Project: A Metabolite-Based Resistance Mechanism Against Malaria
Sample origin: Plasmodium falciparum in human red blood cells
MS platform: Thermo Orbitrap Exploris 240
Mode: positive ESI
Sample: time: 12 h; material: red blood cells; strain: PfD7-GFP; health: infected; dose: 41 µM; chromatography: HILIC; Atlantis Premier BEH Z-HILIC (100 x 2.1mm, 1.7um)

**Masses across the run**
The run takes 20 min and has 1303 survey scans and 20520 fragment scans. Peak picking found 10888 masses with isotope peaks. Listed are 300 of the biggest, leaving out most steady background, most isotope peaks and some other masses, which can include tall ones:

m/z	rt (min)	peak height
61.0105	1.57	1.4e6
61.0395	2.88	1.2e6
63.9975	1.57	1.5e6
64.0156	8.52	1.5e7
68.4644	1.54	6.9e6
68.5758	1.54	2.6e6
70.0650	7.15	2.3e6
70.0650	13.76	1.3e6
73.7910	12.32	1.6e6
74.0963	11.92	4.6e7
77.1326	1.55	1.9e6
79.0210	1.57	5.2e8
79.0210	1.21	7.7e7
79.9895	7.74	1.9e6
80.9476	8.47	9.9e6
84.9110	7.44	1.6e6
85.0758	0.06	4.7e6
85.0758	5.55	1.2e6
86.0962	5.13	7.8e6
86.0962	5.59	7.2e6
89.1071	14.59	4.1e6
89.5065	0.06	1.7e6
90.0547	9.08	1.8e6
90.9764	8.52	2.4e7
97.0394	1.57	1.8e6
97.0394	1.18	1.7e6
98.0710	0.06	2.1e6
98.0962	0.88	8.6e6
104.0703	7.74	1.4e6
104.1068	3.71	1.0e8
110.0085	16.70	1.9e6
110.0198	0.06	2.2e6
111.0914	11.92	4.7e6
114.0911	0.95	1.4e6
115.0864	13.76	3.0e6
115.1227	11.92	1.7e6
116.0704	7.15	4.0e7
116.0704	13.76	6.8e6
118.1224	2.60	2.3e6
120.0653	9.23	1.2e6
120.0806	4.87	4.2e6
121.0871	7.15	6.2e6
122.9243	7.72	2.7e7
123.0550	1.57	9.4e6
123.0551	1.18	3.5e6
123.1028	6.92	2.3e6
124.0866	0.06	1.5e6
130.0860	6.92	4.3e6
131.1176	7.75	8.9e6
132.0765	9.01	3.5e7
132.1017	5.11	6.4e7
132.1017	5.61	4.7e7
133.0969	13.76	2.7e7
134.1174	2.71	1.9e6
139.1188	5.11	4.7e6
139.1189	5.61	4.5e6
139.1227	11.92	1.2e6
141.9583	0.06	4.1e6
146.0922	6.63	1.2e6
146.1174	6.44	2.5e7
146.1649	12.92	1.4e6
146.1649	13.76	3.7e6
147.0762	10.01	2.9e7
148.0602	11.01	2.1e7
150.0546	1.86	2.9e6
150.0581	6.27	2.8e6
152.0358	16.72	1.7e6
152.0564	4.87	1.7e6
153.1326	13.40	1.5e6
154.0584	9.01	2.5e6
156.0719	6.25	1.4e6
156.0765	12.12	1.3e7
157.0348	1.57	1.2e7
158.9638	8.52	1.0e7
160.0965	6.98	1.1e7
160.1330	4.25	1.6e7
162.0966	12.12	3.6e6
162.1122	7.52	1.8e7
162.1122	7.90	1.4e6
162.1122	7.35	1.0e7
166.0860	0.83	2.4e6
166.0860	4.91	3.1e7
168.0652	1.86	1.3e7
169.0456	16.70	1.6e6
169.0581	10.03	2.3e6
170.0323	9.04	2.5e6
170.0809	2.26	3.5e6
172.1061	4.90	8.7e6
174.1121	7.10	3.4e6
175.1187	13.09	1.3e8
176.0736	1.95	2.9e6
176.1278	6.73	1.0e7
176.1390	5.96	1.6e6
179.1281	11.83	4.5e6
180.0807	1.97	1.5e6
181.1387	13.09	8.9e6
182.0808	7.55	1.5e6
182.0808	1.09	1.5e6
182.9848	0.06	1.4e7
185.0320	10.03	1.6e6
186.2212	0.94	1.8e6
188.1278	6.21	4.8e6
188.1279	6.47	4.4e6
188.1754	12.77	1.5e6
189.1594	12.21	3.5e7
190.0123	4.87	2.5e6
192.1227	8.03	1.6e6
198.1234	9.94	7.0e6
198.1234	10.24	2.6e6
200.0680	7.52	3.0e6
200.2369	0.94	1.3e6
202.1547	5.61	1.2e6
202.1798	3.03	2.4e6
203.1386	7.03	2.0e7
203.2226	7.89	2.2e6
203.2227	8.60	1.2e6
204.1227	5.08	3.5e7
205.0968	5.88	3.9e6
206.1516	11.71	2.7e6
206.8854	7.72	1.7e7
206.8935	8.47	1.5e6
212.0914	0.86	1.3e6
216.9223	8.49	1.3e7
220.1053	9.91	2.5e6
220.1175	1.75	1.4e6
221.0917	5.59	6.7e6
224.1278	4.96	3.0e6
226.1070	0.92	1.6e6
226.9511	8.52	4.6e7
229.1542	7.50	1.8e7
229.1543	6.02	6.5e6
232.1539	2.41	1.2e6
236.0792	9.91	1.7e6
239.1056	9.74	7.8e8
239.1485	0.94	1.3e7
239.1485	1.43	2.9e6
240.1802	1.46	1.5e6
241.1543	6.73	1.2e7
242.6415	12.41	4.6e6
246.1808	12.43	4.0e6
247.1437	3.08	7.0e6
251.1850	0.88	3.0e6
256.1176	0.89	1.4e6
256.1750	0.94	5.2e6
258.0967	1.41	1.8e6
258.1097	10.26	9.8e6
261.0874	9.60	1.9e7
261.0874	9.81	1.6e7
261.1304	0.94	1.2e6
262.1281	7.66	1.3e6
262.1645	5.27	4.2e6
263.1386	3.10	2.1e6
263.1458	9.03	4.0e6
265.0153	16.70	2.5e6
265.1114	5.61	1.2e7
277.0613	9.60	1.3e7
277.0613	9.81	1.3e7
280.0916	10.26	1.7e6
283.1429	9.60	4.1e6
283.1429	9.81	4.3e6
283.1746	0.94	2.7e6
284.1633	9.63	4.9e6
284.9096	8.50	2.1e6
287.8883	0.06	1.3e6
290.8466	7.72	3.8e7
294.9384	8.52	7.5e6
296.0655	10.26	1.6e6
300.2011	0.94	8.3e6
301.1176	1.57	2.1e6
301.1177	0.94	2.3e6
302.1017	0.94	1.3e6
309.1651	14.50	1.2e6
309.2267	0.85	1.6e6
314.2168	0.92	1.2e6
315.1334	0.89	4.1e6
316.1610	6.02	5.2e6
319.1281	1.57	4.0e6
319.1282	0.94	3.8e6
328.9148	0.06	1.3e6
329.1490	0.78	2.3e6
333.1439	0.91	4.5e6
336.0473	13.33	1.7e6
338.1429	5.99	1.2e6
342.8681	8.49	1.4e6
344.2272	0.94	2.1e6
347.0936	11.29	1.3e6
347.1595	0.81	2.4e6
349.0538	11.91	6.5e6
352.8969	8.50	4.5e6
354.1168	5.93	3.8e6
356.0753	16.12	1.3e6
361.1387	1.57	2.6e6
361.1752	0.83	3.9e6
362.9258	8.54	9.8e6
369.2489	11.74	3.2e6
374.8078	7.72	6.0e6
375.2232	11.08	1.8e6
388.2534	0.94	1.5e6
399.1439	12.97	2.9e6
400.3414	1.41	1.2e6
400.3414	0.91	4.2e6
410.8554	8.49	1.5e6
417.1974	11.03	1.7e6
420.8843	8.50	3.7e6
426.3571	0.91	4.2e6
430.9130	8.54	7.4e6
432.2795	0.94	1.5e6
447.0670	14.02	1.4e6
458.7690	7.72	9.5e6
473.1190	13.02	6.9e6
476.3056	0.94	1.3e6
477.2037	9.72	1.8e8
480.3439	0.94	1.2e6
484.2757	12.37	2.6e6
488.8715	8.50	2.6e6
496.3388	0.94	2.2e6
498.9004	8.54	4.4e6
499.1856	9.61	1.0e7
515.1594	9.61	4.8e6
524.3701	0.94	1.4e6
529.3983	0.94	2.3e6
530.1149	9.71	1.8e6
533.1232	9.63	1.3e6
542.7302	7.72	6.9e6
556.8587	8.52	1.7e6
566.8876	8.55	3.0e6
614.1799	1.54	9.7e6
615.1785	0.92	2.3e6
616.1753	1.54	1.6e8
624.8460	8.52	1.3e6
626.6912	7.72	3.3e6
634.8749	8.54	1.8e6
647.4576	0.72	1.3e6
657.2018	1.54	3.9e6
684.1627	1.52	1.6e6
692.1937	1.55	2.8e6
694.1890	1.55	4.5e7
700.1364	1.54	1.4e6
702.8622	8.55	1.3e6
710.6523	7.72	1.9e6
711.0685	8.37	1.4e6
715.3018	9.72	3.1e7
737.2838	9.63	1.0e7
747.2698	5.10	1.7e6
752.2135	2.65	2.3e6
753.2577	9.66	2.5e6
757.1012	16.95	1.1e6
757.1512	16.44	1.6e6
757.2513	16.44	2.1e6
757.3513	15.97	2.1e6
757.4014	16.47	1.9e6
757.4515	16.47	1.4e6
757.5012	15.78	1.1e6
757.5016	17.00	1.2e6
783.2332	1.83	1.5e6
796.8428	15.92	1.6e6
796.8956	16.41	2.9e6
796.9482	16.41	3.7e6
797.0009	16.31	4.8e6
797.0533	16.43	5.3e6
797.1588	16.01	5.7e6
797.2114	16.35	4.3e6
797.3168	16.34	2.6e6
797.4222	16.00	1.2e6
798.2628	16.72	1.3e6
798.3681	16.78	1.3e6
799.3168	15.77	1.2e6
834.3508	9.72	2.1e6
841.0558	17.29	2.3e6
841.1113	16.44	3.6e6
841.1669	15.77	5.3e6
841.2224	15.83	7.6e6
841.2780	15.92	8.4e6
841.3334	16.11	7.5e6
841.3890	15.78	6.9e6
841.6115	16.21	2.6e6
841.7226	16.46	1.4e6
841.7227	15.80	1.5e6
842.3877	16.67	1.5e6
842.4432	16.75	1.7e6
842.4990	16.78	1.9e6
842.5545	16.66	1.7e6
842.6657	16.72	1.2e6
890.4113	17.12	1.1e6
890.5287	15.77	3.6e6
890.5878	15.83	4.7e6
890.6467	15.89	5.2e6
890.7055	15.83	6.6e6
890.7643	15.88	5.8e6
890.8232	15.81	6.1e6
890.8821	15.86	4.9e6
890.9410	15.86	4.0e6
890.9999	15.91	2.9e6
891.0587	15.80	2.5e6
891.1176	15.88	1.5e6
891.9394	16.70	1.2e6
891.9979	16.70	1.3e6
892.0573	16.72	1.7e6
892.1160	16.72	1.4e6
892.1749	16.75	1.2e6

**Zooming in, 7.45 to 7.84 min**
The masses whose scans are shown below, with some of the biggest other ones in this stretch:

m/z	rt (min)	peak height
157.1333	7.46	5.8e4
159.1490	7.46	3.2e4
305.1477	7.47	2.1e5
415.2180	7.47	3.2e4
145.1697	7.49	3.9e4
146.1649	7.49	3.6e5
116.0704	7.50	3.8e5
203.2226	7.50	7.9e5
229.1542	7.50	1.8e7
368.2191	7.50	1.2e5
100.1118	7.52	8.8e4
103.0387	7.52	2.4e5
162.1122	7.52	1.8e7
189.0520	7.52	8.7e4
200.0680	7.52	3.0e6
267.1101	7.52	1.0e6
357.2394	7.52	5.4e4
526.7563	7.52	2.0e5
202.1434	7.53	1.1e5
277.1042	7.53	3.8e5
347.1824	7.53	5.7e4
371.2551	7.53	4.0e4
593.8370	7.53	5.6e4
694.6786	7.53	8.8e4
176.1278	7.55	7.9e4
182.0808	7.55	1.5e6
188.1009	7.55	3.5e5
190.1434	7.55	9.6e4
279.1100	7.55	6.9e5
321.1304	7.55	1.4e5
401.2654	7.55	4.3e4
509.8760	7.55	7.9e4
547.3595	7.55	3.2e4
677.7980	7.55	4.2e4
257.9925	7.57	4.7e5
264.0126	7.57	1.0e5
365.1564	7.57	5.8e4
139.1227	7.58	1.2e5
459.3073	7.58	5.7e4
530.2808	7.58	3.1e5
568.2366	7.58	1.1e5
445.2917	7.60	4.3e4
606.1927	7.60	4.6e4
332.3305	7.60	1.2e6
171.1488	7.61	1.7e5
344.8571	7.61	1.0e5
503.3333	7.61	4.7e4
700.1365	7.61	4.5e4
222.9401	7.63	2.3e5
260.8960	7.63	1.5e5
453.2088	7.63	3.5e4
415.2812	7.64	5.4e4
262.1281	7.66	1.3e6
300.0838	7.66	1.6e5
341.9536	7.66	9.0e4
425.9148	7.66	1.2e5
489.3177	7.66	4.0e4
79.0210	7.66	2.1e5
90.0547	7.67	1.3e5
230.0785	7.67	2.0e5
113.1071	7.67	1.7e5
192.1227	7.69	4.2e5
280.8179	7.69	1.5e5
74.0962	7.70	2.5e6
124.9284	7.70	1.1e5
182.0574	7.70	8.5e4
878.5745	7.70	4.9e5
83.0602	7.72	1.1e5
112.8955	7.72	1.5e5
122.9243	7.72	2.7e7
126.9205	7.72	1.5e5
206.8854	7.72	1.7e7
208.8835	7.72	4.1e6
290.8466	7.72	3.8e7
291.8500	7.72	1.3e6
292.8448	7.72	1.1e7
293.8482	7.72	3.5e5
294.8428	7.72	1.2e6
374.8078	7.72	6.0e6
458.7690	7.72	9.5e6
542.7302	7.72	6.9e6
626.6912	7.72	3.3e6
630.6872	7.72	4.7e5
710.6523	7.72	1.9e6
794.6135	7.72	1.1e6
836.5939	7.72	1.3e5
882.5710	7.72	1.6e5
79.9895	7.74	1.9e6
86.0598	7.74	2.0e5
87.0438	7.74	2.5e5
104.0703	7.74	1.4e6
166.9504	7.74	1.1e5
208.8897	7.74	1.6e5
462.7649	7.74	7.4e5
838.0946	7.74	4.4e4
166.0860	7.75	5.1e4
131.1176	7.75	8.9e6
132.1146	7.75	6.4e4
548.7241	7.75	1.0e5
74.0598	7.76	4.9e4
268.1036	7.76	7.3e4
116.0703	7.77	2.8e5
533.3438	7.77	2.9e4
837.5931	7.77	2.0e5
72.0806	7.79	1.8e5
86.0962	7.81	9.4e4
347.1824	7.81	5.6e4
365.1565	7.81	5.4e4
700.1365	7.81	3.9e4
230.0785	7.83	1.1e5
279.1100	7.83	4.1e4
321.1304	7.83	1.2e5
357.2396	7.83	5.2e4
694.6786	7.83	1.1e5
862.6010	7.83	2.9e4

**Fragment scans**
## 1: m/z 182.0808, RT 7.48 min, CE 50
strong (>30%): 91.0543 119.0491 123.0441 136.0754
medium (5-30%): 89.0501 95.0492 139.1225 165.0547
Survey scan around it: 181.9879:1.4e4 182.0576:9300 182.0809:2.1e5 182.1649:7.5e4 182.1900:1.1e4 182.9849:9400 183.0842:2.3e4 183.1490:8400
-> C9H11NO3, seen as [M+H]+. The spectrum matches Tyrosine, NC(Cc1ccc(O)cc1)C(=O)O (MSI level 2).
Assigned peaks:
91.0543 = C7H7+ (loss of C2H5NO3)
95.0492 = C6H7O+ (loss of C3H5NO2)
119.0491 = C8H7O+ (loss of CH5NO2)
123.0441 = C7H7O2+ (loss of C2H5NO)
136.0754 = C8H10NO+ (loss of CH2O2)
165.0547 = C9H9O3+ (loss of NH3)

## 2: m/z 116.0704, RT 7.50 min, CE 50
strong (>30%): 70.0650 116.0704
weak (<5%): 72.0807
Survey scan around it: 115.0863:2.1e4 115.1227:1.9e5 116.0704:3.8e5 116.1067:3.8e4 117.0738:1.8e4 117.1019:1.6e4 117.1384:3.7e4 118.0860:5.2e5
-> Proline, O=C(O)C1CCCN1; C5H9NO2, [M+H]+. No standard was run.
Assigned peaks:
70.0650 = C4H8N+ pyrrolinium (proline/pyrrolidine immonium)
116.0704 = precursor
Structure candidates for C5H9NO2 [M+H]+, most likely first:
Proline, O=C(O)C1CCCN1, p=96%
something else, p=4%

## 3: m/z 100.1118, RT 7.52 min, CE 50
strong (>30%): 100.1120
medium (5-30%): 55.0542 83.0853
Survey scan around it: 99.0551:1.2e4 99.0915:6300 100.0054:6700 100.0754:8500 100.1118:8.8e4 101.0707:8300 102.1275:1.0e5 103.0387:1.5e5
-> Composition C6H14N+; not identified further.
Assigned peaks:
55.0542 = C4H7+ (loss of C2H7N)
83.0853 = C6H11+ (loss of NH3)
100.1120 = precursor

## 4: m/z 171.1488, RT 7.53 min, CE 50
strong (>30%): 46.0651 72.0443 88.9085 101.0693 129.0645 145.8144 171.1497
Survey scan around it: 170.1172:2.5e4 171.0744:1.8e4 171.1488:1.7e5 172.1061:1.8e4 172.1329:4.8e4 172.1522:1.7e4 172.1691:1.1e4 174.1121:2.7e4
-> Likely formula C9H18N2O ([M+H]+, ion C9H19N2O+).
Assigned peaks:
46.0651 = C2H8N+
72.0443 = C3H6NO+ (loss of C6H13N)
171.1497 = precursor
Structure candidates for C9H18N2O [M+H]+, most likely first:
3-Cyclohexyl-1,1-dimethylurea, CN(C)C(=O)NC1CCCCC1, p=50%
something else, p=50%

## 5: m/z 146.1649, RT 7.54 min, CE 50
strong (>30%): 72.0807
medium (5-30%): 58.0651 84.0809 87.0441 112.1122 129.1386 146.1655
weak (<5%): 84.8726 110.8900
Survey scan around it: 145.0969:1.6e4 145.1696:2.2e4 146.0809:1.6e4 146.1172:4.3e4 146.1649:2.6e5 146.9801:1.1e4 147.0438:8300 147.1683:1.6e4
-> Level 2: spermidine | C7H19N3 | [M+H]+ | C(CN)CNCCCCN.
Assigned peaks:
58.0651 = C3H8N+ (loss of C4H12N2)
72.0807 = C4H10N+ from *CCCCN
129.1386 = C7H17N2+ (loss of NH3)
146.1655 = precursor

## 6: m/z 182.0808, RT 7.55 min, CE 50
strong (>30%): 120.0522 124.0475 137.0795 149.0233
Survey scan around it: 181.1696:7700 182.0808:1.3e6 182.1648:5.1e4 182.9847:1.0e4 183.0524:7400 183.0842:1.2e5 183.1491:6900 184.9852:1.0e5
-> Composition C9H12NO3+; not identified further. This scan alone may not settle the call. Some main peaks are unassigned, so the spectrum may be mixed.

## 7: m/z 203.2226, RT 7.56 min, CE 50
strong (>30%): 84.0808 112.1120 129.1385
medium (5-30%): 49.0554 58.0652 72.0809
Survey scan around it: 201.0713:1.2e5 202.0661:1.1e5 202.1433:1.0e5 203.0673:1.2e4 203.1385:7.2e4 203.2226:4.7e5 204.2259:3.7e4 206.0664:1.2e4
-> Putatively Spermine (C10H26N4, [M+H]+): NCCCNCCCCNCCCN.
Assigned peaks:
58.0652 = C3H8N+
72.0809 = C4H10N+
84.0808 = C5H10N+
129.1385 = C7H17N2+ from *CCCCNCCCN

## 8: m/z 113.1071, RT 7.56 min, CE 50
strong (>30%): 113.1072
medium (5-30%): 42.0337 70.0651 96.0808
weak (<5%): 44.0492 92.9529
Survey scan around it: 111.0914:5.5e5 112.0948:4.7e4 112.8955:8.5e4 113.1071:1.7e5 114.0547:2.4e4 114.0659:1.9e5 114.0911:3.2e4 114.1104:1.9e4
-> Composition C6H13N2+; not identified further.
Assigned peaks:
42.0337 = C2H4N+ (loss of C4H9N)
44.0492 = C2H6N+ (loss of C4H7N)
70.0651 = C4H8N+ (loss of C2H5N)
96.0808 = C6H10N+ (loss of NH3)
113.1072 = precursor
Structure candidates for C6H12N2 [M+H]+, most likely first:
2,4,5-trimethyl-2,3-dihydro-1H-imidazole, CC1=C(C)NC(C)N1, p=5%
5,6-dimethyl-1,2,3,6-tetrahydropyrazine, CC1=NCCNC1C, p=5%
1,2,3,6,7,8-hexahydro-1,4-diazocine, C1=NCCNCCC1, p=5%
1-[(2R)-pyrrolidin-2-yl]ethanimine, CC(=N)C1CCCN1, p=3%
something else, p=82%

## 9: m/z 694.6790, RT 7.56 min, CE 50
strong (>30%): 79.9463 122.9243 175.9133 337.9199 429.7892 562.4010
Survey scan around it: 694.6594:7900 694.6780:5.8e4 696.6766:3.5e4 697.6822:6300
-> Reads as inorganic or metal-containing ion.

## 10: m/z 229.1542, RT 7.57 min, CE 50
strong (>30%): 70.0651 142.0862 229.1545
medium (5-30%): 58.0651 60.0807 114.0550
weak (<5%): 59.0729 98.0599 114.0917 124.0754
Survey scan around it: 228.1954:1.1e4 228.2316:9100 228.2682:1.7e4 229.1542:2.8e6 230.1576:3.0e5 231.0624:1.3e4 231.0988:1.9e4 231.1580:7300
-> Tentatively Tmap, CC(C(=O)N1CCCC1C(=O)[O-])[N+](C)(C)C (C11H21N2O3, [M]+).
Assigned peaks:
58.0651 = C3H8N+
60.0807 = C3H10N+
70.0651 = C4H8N+
114.0550 = C5H8NO2+
114.0917 = C6H12NO+
124.0754 = C7H10NO+
142.0862 = C7H12NO2+ (loss of C4H9NO)
229.1545 = precursor
Structure candidates for C11H20N2O3 [M]+, most likely first:
Tmap, CC(C(=O)N1CCCC1C(=O)[O-])[N+](C)(C)C, p=69%
something else, p=31%

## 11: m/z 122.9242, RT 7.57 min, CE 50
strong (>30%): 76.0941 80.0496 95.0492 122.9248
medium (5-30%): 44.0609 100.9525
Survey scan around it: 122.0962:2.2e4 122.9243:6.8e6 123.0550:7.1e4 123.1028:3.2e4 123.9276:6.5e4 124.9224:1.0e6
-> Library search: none. No confident formula.

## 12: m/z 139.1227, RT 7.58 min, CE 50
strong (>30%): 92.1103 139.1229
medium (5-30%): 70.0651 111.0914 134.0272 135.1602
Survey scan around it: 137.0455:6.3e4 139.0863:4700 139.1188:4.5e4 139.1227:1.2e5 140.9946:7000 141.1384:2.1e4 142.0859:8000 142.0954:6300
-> Best ion formula, uncertain: C8H15N2+.

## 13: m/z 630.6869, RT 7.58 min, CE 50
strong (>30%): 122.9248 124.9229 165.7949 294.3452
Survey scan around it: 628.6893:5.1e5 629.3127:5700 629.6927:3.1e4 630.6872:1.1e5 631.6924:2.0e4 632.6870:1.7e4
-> Reads as inorganic or metal-containing ion.

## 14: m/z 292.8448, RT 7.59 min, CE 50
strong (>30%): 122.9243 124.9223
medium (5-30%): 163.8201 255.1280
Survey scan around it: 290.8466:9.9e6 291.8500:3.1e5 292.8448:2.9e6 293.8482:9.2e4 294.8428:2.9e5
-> Reads as inorganic or metal-containing ion.

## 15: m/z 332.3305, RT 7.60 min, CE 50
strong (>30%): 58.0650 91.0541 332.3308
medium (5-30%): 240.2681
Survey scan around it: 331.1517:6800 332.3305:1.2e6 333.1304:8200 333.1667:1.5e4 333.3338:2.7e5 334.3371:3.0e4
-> Composition C23H42N+; not identified further. Class: Benzene and substituted derivatives.
Assigned peaks:
58.0650 = C3H8N+
91.0541 = C7H7+
240.2681 = C16H34N+ (loss of C7H8)
332.3308 = precursor

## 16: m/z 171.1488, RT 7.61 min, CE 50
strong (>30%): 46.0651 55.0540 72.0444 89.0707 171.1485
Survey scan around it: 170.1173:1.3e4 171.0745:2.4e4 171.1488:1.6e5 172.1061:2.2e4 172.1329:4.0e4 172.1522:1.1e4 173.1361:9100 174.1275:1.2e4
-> Likely formula C9H18N2O ([M+H]+, ion C9H19N2O+).
Assigned peaks:
46.0651 = C2H8N+
55.0540 = C4H7+
72.0444 = C3H6NO+ (loss of C6H13N)
89.0707 = C3H9N2O+ (loss of C6H10)
171.1485 = precursor
Structure candidates for C9H18N2O [M+H]+, most likely first:
3-Cyclohexyl-1,1-dimethylurea, CN(C)C(=O)NC1CCCCC1, p=31%
something else, p=69%

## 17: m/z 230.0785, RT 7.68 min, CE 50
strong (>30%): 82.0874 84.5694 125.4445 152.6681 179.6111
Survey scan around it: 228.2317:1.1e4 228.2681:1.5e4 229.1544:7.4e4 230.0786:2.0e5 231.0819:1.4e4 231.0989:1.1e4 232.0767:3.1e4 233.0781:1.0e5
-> Composition C8H17KNO4+; not identified further. This ion alone may not settle the call. Some main peaks are unassigned, so the spectrum may be mixed.

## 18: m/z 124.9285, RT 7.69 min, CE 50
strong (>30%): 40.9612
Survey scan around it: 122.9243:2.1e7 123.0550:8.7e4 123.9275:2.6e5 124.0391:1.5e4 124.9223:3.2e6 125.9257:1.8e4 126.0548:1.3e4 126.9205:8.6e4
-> Reads as inorganic or metal-containing ion. The spectrum may be mixed.

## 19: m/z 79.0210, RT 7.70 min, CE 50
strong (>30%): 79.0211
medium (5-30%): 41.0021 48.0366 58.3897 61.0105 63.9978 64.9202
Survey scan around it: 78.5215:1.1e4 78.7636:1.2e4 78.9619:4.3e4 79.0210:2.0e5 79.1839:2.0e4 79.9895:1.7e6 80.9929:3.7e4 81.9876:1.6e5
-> [M+H]+ of C2H6OS; a weak lead is Dimethyl sulfoxide, C[S+](C)[O-] or something close to it.
Assigned peaks:
61.0105 = C2H5S+ (loss of H2O)
79.0211 = precursor
Structure candidates for C2H6OS [M+H]+, most likely first:
Dimethyl sulfoxide, C[S+](C)[O-], p=48%
2-Mercaptoethanol, OCCS, p=10%
something else, p=42%

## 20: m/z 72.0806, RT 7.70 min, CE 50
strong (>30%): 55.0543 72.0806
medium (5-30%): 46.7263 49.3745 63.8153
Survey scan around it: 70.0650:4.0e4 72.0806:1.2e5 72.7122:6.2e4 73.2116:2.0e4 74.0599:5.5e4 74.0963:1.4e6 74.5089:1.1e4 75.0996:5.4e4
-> Composition C4H10N+; not identified further. This scan alone may not settle the call.

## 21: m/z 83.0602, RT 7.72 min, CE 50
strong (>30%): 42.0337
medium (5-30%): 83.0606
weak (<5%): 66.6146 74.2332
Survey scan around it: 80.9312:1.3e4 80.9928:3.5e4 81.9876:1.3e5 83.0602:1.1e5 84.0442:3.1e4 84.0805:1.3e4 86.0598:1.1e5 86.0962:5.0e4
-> Composition C4H7N2+; not identified further. This scan alone may not settle the call.
Assigned peaks:
42.0337 = C2H4N+ (loss of C2H3N)
83.0606 = precursor

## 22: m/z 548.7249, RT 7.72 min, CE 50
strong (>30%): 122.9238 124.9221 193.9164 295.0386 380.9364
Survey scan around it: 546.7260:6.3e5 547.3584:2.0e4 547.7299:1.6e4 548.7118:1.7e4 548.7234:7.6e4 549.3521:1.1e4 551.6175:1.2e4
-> Reads as inorganic or metal-containing ion.

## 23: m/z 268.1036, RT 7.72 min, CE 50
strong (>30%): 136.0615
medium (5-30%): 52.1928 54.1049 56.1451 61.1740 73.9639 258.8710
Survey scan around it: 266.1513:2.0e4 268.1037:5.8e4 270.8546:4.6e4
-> Likely formula C10H13N5O4 ([M+H]+, ion C10H14N5O4+). Some main peaks are unassigned, so the spectrum may be mixed.

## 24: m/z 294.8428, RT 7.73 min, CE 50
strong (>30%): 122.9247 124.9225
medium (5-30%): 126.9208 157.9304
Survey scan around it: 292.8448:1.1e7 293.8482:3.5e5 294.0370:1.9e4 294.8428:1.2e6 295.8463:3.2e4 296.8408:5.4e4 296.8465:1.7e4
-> Reads as inorganic or metal-containing ion.

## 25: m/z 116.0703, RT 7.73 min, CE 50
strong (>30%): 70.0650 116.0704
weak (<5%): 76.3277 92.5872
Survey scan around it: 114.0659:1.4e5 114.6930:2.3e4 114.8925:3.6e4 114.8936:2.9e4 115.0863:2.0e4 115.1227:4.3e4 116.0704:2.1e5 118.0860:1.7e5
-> Likely formula C5H9NO2 ([M+H]+, ion C5H10NO2+). This scan alone may not settle the call.
Assigned peaks:
70.0650 = C4H8N+ (loss of CH2O2)
116.0704 = precursor
Structure candidates for C5H9NO2 [M+H]+, most likely first:
Proline, O=C(O)C1CCCN1, p=33%
something else, p=67%

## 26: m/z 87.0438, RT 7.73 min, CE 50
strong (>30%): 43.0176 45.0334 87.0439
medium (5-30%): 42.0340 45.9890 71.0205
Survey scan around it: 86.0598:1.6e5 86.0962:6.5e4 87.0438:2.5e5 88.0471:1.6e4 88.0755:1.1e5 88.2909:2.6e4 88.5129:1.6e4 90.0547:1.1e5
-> Composition C4H7O2+; not identified further.
Assigned peaks:
43.0176 = C2H3O+ (loss of C2H4O)
45.0334 = C2H5O+ (loss of C2H2O)
87.0439 = precursor
Structure candidates for C4H8O3 [M+H-H2O]+, most likely first:
3-hydroxybutyric acid, CC(O)CC(=O)O, p=22%
something else, p=78%

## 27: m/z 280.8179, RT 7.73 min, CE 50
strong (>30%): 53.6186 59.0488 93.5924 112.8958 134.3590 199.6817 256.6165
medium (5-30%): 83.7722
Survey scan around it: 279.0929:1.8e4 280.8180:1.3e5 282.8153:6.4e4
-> Reads as inorganic or metal-containing ion. This scan alone may not settle the call.

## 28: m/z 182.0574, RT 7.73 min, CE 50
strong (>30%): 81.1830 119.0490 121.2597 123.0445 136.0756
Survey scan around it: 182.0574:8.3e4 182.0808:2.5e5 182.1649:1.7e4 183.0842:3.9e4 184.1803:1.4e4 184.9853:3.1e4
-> Best ion formula, uncertain: C7H13KNO2+. This ion alone may not settle the call. Some main peaks are unassigned, so the spectrum may be mixed. The spectrum may be mixed.

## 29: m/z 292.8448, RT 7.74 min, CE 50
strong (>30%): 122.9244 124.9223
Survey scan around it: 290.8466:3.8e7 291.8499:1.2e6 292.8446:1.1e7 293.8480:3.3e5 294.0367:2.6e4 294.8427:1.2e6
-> Reads as inorganic or metal-containing ion. This scan alone may not settle the call.

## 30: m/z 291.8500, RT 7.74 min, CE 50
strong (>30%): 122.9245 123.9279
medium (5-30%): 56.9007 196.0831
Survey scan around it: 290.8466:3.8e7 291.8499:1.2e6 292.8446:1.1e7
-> Reads as inorganic or metal-containing ion.

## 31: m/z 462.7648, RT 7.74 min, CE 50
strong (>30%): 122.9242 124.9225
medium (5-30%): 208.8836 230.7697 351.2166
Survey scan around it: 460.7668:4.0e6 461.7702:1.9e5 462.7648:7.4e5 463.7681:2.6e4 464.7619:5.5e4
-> Reads as inorganic or metal-containing ion.

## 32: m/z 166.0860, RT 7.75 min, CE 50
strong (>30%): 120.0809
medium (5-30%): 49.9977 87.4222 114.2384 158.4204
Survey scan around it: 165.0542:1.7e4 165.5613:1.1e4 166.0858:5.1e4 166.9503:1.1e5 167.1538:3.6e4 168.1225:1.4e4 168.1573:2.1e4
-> Likely formula C9H11NO2 ([M+H]+, ion C9H12NO2+). This scan alone may not settle the call.
Assigned peaks:
120.0809 = C8H10N+ (loss of CH2O2)
Structure candidates for C9H11NO2 [M+H]+, most likely first:
Phenylalanine, NC(Cc1ccccc1)C(=O)O, p=13%
something else, p=87%

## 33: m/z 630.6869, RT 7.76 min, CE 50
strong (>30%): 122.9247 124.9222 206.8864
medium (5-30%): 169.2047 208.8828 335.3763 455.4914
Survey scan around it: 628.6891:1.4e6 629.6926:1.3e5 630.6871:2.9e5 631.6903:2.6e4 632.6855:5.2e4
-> Reads as inorganic or metal-containing ion.

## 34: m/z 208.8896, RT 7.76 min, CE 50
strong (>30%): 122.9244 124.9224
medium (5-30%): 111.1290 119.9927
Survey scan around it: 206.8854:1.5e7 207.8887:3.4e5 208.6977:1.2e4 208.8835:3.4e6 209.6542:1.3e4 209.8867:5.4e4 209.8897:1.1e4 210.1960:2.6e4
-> Reads as inorganic or metal-containing ion. The spectrum may be mixed.

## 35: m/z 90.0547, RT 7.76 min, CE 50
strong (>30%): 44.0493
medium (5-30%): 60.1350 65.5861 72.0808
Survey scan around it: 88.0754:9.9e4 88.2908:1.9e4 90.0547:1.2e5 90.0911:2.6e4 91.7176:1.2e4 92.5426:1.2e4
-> Tentatively Alanine, CC(N)C(=O)O (C3H7NO2, [M+H]+).
Assigned peaks:
44.0493 = C2H6N+ (loss of CH2O2)
Structure candidates for C3H7NO2 [M+H]+, most likely first:
Alanine, CC(N)C(=O)O, p=51%
Sarcosine, CNCC(=O)O, p=13%
something else, p=36%

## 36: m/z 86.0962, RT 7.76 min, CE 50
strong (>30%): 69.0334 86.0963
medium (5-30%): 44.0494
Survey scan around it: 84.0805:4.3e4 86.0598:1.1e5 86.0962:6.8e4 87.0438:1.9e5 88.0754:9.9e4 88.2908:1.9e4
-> Composition C5H12N+; not identified further. This scan alone may not settle the call. The spectrum may be mixed.

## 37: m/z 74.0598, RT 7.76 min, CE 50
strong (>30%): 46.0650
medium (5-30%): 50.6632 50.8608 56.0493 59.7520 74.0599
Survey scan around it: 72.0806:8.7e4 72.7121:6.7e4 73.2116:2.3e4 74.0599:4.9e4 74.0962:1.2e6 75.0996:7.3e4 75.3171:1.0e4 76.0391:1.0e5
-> Tentatively Dimethylformamide, CN(C)C=O (C3H7NO, [M+H]+). The spectrum may be mixed.
Assigned peaks:
46.0650 = C2H8N+ (loss of CO)
56.0493 = C3H6N+ (loss of H2O)
74.0599 = precursor
Structure candidates for C3H7NO [M+H]+, most likely first:
Dimethylformamide, CN(C)C=O, p=53%
N-Methylacetamide, CNC(C)=O, p=13%
Aminoacetone, CC(=O)CN, p=4%
Propanamide, CCC(N)=O, p=3%
something else, p=27%

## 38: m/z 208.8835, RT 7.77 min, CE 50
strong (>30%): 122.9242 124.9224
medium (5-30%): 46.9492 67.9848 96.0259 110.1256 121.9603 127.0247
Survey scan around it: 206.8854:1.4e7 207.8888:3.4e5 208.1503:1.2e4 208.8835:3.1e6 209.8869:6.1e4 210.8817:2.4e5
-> Reads as inorganic or metal-containing ion.

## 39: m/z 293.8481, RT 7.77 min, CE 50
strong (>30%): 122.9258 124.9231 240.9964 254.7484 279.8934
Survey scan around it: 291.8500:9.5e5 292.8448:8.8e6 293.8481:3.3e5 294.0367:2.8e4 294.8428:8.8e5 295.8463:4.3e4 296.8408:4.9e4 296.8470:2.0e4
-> Reads as inorganic or metal-containing ion.

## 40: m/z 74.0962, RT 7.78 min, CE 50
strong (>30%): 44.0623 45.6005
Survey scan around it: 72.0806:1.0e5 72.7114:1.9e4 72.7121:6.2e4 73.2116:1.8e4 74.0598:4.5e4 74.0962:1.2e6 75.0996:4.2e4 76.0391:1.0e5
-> Composition C4H12N+; not identified further. This scan alone may not settle the call.

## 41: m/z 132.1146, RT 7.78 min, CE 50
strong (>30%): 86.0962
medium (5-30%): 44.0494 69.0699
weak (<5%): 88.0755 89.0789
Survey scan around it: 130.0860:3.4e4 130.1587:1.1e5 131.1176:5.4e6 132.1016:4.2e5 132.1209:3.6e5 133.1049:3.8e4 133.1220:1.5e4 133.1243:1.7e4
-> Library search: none. No confident formula. Low-mass fragments fit 86.0962 C5H12N+, 44.0494 C2H6N+. Commonly read as 86.0962 (leucine or isoleucine immonium), though other structures fit. The spectrum may be mixed.

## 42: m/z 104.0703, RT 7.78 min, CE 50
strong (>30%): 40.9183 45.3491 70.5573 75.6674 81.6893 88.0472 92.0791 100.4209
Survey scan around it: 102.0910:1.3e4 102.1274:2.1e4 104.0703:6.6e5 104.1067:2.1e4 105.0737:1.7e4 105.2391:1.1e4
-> Best ion formula, uncertain: C4H10NO2+. Some main peaks are unassigned, so the spectrum may be mixed.

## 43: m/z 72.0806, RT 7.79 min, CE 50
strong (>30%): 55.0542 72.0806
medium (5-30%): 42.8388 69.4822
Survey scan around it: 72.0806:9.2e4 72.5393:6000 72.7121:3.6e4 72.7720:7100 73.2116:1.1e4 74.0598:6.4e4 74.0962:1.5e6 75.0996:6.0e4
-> Composition C4H10N+; not identified further. This scan alone may not settle the call.
Assigned peaks:
55.0542 = C4H7+ (loss of NH3)
72.0806 = precursor

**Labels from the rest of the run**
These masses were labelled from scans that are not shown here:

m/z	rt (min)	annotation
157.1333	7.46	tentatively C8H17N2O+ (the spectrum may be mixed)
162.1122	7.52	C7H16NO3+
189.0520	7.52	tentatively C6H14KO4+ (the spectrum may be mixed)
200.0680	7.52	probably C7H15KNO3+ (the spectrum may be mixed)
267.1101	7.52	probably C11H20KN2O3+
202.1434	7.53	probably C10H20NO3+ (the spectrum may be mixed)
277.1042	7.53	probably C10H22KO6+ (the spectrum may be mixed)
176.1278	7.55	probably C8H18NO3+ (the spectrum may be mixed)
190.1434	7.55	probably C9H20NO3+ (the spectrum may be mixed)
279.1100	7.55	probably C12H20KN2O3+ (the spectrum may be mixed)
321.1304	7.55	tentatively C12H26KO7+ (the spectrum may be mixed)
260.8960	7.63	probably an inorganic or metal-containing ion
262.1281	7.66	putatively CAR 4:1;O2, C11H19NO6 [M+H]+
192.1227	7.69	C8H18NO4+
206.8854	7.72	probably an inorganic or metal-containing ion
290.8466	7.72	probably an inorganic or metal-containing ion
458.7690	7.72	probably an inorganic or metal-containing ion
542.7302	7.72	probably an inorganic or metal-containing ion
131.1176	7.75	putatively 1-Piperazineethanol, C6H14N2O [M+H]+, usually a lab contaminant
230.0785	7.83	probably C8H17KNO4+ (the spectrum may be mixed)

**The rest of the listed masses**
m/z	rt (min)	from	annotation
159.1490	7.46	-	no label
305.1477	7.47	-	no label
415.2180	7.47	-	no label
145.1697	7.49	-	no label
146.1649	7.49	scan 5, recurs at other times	putatively spermidine, C7H19N3 [M+H]+ (perhaps background, or a peak's tail)
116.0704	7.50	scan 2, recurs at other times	Proline, C5H9NO2 [M+H]+ (perhaps background, or a peak's tail)
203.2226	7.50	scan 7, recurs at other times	putatively Spermine, C10H26N4 [M+H]+ (perhaps background, or a peak's tail)
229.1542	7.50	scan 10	tentatively Tmap, C11H21N2O3 [M]+
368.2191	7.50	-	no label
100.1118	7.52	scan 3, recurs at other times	C6H14N+ (perhaps background, or a peak's tail)
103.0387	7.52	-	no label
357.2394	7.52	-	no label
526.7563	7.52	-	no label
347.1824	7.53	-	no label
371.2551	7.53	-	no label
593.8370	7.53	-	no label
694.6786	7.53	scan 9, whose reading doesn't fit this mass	no label
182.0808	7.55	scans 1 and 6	putatively Tyrosine, C9H11NO3 [M+H]+
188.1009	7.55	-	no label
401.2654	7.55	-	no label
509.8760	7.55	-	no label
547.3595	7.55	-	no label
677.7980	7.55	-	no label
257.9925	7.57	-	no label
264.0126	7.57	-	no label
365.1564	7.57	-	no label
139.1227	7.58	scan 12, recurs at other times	tentatively C8H15N2+ (perhaps background, or a peak's tail)
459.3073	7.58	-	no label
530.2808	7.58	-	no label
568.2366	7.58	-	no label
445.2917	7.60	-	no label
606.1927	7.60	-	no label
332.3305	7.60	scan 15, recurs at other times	C23H42N+ (perhaps background, or a peak's tail)
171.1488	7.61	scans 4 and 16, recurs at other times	probably C9H18N2O [M+H]+ (perhaps background, or a peak's tail)
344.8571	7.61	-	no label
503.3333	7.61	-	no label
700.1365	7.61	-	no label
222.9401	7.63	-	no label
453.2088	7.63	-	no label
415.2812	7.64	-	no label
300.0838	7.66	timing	probably [M+K]+ of the molecule that gives 262.1281 (putatively CAR 4:1;O2)
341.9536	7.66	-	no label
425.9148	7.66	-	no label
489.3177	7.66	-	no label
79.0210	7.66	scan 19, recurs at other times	tentatively Dimethyl sulfoxide or an isomer, C2H6OS [M+H]+, usually a lab contaminant (perhaps background, or a peak's tail)
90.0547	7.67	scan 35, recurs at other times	tentatively Alanine, C3H7NO2 [M+H]+ (perhaps background, or a peak's tail)
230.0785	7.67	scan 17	probably C8H17KNO4+ (the spectrum may be mixed)
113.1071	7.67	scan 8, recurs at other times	C6H13N2+ (perhaps background, or a peak's tail)
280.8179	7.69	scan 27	probably an inorganic or metal-containing ion
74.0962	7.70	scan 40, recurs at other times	probably C4H12N+ (perhaps background, or a peak's tail)
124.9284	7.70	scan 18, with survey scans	probably an isotope peak of 122.9243
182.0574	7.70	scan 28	tentatively C7H13KNO2+ (the spectrum may be mixed)
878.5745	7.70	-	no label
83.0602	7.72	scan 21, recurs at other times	probably C4H7N2+ (perhaps background, or a peak's tail)
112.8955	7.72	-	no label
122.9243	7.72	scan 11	no label
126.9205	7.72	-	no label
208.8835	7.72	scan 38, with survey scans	probably an isotope peak of 206.8854
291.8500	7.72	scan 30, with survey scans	probably an isotope peak of 290.8466
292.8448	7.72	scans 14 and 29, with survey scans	probably an isotope peak of 290.8466
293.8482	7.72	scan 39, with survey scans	probably an isotope peak of 290.8466
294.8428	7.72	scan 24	probably an inorganic or metal-containing ion
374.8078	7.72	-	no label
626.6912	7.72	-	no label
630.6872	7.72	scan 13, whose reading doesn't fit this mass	no label
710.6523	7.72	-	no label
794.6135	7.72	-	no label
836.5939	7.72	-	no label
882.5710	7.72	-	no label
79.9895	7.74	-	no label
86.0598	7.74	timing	probably [M+H-H2O]+ of the molecule that gives 104.0703 (tentatively C4H9NO2)
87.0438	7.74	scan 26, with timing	probably [M+H-NH3]+ of the molecule that gives 104.0703 (tentatively C4H9NO2)
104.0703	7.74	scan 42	tentatively C4H10NO2+ (the spectrum may be mixed), which with 86.0598 and 87.0438 fits [M+H]+ of C4H9NO2
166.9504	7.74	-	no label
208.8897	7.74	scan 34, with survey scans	probably an isotope peak of 206.8854
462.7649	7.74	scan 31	probably an inorganic or metal-containing ion
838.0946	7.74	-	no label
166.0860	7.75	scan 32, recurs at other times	probably C9H11NO2 [M+H]+ (perhaps background, or a peak's tail)
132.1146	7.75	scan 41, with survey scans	probably an isotope peak of 131.1176
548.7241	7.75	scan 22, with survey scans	probably an isotope peak of 546.7260
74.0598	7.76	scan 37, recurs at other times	tentatively Dimethylformamide, C3H7NO [M+H]+ (the spectrum may be mixed), usually a lab contaminant (perhaps background, or a peak's tail)
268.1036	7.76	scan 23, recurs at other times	probably C10H13N5O4 [M+H]+ (the spectrum may be mixed) (perhaps background, or a peak's tail)
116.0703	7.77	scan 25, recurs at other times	probably C5H9NO2 [M+H]+ (perhaps background, or a peak's tail)
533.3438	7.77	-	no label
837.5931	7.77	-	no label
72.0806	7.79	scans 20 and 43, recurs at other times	probably C4H10N+ (perhaps background, or a peak's tail)
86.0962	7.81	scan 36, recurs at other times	probably C5H12N+ (the spectrum may be mixed) (perhaps background, or a peak's tail)
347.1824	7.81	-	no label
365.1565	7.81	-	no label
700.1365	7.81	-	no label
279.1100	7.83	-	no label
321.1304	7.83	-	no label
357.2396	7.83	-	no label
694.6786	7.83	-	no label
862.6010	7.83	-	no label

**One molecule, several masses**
- At 7.66 min, 2 masses probably come from one molecule, putatively CAR 4:1;O2 (C11H19NO6): 262.1281 [M+H]+ and 300.0838 [M+K]+.
- At 7.74 min, 3 masses probably come from one molecule, C4H9NO2: 104.0703 [M+H]+, 86.0598 [M+H-H2O]+ and 87.0438 [M+H-NH3]+.